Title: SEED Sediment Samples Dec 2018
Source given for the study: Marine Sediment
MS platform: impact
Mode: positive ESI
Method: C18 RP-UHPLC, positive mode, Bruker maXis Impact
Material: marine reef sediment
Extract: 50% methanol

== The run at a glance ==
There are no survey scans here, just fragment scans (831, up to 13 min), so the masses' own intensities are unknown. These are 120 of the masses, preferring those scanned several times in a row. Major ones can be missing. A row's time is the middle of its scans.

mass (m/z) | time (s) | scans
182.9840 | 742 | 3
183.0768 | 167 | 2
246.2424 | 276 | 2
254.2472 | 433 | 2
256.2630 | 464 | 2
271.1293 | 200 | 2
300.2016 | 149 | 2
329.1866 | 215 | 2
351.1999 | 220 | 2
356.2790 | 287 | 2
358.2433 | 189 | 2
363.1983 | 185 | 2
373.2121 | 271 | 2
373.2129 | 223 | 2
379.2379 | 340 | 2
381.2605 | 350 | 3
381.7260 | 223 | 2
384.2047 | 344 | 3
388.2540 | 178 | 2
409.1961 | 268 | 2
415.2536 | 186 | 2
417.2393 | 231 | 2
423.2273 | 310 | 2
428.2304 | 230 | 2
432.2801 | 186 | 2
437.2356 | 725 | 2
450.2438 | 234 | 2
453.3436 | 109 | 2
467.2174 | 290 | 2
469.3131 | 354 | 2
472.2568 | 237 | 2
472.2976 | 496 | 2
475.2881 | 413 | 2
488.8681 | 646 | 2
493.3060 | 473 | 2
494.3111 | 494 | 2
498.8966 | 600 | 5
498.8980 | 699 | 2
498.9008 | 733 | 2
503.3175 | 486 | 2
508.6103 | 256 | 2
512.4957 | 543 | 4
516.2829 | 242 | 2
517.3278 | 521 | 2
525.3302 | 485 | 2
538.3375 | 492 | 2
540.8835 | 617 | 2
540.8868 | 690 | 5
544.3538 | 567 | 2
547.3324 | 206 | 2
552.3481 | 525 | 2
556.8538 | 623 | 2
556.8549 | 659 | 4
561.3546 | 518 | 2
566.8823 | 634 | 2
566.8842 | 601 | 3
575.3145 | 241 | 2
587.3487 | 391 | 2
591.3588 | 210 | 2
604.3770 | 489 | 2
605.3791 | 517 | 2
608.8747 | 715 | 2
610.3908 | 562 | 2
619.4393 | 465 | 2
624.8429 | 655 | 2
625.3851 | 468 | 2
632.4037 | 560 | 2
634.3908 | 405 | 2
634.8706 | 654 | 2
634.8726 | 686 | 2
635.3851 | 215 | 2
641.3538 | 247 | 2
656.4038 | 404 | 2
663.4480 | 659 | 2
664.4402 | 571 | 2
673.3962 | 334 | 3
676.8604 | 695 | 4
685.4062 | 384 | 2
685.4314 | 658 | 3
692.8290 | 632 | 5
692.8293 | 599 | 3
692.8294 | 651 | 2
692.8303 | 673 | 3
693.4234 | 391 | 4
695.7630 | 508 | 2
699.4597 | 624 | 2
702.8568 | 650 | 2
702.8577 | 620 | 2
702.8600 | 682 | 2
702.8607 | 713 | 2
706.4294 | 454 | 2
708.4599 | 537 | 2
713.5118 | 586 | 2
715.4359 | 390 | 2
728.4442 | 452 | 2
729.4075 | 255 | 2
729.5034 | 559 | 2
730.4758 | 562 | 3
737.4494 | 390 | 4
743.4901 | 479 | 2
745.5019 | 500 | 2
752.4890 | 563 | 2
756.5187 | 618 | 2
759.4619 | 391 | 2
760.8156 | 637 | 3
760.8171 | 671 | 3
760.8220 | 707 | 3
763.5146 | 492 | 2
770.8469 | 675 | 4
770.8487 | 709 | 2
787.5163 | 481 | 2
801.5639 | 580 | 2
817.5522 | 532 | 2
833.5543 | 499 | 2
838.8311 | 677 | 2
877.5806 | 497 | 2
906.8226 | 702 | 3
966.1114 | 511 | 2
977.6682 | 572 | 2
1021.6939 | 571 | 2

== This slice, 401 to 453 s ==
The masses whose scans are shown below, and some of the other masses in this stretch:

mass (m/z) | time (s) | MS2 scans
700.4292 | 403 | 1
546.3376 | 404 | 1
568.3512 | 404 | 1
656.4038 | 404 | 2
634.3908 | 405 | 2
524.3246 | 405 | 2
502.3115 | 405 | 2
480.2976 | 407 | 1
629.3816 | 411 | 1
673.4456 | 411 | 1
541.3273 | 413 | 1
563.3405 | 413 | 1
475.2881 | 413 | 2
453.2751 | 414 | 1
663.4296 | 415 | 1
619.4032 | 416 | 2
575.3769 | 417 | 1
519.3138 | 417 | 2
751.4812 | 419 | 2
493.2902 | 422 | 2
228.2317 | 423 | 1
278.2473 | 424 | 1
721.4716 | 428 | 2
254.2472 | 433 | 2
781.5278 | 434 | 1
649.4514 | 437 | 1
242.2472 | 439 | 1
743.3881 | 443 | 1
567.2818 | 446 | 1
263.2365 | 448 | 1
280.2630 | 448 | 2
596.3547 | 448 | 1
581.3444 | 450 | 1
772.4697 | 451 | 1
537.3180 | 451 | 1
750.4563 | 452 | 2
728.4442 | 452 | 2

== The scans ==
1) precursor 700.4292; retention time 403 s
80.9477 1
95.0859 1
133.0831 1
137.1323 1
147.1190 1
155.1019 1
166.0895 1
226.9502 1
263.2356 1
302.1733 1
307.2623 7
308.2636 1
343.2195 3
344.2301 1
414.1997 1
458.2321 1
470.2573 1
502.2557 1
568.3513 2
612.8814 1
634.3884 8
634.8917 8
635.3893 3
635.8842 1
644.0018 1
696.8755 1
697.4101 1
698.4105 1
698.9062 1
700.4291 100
Low-mass fragments fit 137.1323 C10H17+, 95.0859 C7H11+. No formula scored well. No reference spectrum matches.

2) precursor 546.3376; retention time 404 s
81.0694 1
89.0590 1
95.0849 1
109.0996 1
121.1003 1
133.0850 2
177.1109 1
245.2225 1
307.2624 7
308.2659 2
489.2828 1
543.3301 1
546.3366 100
Low-mass fragments fit 95.0849 C7H11+, 89.0590 C4H9O2+, 81.0694 C6H9+. No formula scored well. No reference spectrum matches.

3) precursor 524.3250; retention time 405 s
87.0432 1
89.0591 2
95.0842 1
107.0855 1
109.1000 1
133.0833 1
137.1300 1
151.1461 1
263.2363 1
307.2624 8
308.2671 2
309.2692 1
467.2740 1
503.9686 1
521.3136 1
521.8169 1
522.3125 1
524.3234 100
Low-mass fragments fit 107.0855 C8H11+, 89.0591 C4H9O2+. No formula scored well. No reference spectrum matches.

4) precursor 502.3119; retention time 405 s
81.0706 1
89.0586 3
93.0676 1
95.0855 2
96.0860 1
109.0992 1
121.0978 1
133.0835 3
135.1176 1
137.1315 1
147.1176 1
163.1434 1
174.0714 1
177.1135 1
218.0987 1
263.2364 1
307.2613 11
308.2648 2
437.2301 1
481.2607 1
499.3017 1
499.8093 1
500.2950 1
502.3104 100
Low-mass fragments fit 163.1434 C7H19N2O2+, 95.0855 C7H11+. No formula scored well. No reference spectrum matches.

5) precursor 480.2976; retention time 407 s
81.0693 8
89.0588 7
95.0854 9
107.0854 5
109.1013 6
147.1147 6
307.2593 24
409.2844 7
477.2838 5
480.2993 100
Low-mass fragments fit 109.1013 C8H13+, 107.0854 C8H11+, 95.0854 C7H11+, 81.0693 C6H9+. No formula scored well. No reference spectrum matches.

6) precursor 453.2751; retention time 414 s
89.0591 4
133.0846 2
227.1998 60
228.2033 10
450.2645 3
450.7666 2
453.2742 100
Tentatively Repaglinide, CCOc1cc(CC(=O)NC(CC(C)C)c2ccccc2N2CCCCC2)ccc1C(=O)O (C27H36N2O4, [M+H]+). This scan alone may not settle the call. (p = 0.56).
Peak assignments: 227.1998 = C14H27O2+
Chance of each structure for C27H36N2O4 [M+H]+: Repaglinide, CCOc1cc(CC(=O)NC(CC(C)C)c2ccccc2N2CCCCC2)ccc1C(=O)O (0.56); other (0.44)

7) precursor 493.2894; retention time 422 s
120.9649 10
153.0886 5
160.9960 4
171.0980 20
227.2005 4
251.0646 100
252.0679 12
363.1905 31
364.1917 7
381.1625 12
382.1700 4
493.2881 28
Likely formula C22H47O8P ([M+Na]+, ion C22H47NaO8P+). (p = 0.82).
Peak assignments: 153.0886 = C7H14NaO2+; 171.0980 = C7H16NaO3+; 251.0646 = C7H17NaO6P+; 363.1905 = C15H33NaO6P+; 493.2881 = C22H47NaO8P+ precursor

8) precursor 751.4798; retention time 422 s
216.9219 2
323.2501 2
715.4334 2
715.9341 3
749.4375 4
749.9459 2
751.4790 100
Best ion formula, uncertain: C36H72NaO14+. This scan alone may not settle the call.

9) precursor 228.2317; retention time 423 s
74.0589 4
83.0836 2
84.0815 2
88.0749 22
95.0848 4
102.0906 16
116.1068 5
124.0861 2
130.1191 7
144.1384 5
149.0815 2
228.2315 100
Likely formula C14H29NO ([M+H]+, ion C14H30NO+). (p = 0.98). Likely class: Fatty Acyls.
Peak assignments: 84.0815 = C5H10N+; 88.0749 = C4H10NO+; 95.0848 = C7H11+; 102.0906 = C5H12NO+; 116.1068 = C6H14NO+; 144.1384 = C8H18NO+ loss of C6H12; 228.2315 = C14H30NO+ precursor

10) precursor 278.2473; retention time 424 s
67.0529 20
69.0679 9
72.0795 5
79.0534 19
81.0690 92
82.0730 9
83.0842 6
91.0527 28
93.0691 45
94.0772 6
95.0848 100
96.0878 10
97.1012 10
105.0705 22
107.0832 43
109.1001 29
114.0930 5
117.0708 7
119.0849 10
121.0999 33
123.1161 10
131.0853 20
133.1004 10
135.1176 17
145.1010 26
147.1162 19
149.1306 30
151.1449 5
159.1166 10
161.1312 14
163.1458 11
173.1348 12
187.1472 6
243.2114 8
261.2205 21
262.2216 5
Ion formula C18H32NO+; adduct and structure open. (p = 0.98).
Peak assignments: 79.0534 = C6H7+; 81.0690 = C6H9+; 93.0691 = C7H9+; 95.0848 = C7H11+; 97.1012 = C7H13+; 105.0705 = C8H9+; 109.1001 = C8H13+; 119.0849 = C9H11+; 123.1161 = C9H15+; 131.0853 = C10H11+; 133.1004 = C10H13+; 135.1176 = C10H15+; 145.1010 = C11H13+; 147.1162 = C11H15+; 243.2114 = C18H27+ loss of H2O + NH3; 261.2205 = C18H29O+ loss of NH3

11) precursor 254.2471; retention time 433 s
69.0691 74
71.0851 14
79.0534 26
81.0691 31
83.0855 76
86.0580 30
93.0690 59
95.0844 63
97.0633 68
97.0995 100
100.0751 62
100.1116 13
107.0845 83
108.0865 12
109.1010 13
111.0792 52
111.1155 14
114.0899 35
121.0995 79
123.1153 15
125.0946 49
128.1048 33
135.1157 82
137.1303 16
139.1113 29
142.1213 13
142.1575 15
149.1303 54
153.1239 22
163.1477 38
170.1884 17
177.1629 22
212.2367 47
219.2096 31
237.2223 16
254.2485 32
Ion formula C16H32NO+; adduct and structure open. This scan alone may not settle the call.

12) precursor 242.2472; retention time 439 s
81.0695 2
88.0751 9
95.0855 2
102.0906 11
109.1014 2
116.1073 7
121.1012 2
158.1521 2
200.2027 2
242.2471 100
Likely formula C15H31NO ([M+H]+, ion C15H32NO+). (p = 0.95). Likely class: Fatty Acyls.
Peak assignments: 81.0695 = C6H9+; 88.0751 = C4H10NO+; 95.0855 = C7H11+; 102.0906 = C5H12NO+; 109.1014 = C8H13+; 116.1073 = C6H14NO+; 121.1012 = C9H13+; 242.2471 = C15H32NO+ precursor
Chance of each structure for C15H31NO [M+H]+: Pentadecanamide, CCCCCCCCCCCCCCC(N)=O (0.45); other (0.55)

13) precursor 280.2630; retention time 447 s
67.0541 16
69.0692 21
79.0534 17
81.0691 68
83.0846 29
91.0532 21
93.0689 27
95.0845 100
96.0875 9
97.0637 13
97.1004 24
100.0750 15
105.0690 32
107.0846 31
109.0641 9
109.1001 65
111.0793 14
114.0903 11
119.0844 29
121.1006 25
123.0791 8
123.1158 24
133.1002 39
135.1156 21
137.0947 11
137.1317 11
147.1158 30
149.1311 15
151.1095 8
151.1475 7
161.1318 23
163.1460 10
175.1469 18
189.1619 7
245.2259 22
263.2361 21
A weak lead: FA 18:2 amide, C18H33NO, [M+H]+. (p = 0.56).
Peak assignments: 67.0541 = C5H7+; 69.0692 = C5H9+; 79.0534 = C6H7+; 81.0691 = C6H9+; 83.0846 = C6H11+; 91.0532 = C7H7+; 93.0689 = C7H9+; 95.0845 = C7H11+; 97.0637 = C6H9O+; 97.1004 = C7H13+; 100.0750 = C5H10NO+; 105.0690 = C8H9+; 107.0846 = C8H11+; 109.0641 = C7H9O+; 109.1001 = C8H13+; 114.0903 = C6H12NO+; 119.0844 = C9H11+; 121.1006 = C9H13+; 123.1158 = C9H15+; 133.1002 = C10H13+; 137.1317 = C10H17+; 147.1158 = C11H15+; 151.1475 = C11H19+; 245.2259 = C18H29+ loss of H2O + NH3; 263.2361 = C18H31O+ loss of NH3

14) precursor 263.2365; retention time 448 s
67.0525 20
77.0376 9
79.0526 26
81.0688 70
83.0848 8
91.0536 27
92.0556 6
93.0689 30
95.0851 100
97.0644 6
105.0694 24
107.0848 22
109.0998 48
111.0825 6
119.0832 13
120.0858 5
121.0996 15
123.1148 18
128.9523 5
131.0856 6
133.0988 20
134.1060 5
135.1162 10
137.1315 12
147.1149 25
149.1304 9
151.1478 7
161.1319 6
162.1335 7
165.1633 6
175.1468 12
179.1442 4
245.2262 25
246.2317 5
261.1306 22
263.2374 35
Comes out with scan 13, and together they fit one molecule, C18H33NO, as [M+H]+ there and [M+H-NH3]+ here. So this ion is probably C18H31O+.

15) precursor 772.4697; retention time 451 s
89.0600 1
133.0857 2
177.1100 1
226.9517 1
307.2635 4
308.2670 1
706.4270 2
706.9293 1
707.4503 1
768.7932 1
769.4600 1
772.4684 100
Low-mass fragments fit 133.0857 C6H13O3+, 89.0600 C4H9O2+. No formula scored well. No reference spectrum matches.

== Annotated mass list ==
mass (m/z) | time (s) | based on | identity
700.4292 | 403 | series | likely an ethoxylated polymer, in a series with steps of C2H4O
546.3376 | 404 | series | likely an ethoxylated polymer, in a series with steps of C2H4O
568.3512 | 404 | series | likely an ethoxylated polymer, in a series with steps of C2H4O
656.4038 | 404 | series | likely an ethoxylated polymer, in a series with steps of C2H4O
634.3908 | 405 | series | likely an ethoxylated polymer, in a series with steps of C2H4O
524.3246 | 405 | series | likely an ethoxylated polymer, in a series with steps of C2H4O
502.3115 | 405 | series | likely an ethoxylated polymer, in a series with steps of C2H4O
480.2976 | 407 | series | likely an ethoxylated polymer, in a series with steps of C2H4O
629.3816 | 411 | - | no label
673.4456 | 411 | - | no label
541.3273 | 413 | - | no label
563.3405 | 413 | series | likely an ethoxylated polymer, in a series with steps of C2H4O
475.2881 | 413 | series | likely an ethoxylated polymer, in a series with steps of C2H4O
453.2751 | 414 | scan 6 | tentatively Repaglinide, C27H36N2O4 [M+H]+
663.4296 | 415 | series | likely an ethoxylated polymer, in a series with steps of C2H4O
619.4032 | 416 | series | likely an ethoxylated polymer, in a series with steps of C2H4O
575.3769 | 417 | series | likely an ethoxylated polymer, in a series with steps of C2H4O
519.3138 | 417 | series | likely an ethoxylated polymer, in a series with steps of C2H4O
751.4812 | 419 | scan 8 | tentatively C36H72NaO14+, in a PEG-type series, so probably a contaminant
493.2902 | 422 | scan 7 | probably C22H47O8P [M+Na]+
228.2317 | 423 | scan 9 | probably C14H29NO [M+H]+
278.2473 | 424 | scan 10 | C18H32NO+
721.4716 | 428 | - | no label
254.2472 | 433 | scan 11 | probably C16H32NO+
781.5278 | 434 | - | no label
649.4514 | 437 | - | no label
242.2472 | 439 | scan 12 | probably C15H31NO [M+H]+
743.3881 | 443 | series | likely an ethoxylated polymer, in a series with steps of C2H4O
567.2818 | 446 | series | likely an ethoxylated polymer, in a series with steps of C2H4O
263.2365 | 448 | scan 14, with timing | probably [M+H-NH3]+ of the molecule that gives 280.2630 (tentatively FA 18:2 amide)
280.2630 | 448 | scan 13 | tentatively FA 18:2 amide, C18H33NO [M+H]+
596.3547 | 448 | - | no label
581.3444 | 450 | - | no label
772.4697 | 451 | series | likely an ethoxylated polymer, in a series with steps of C2H4O
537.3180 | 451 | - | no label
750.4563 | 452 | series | likely an ethoxylated polymer, in a series with steps of C2H4O
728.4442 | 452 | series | likely an ethoxylated polymer, in a series with steps of C2H4O

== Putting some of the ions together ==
- At 448 s, 2 masses probably come from one molecule, tentatively FA 18:2 amide (C18H33NO): 280.2630 [M+H]+ and 263.2365 [M+H-NH3]+.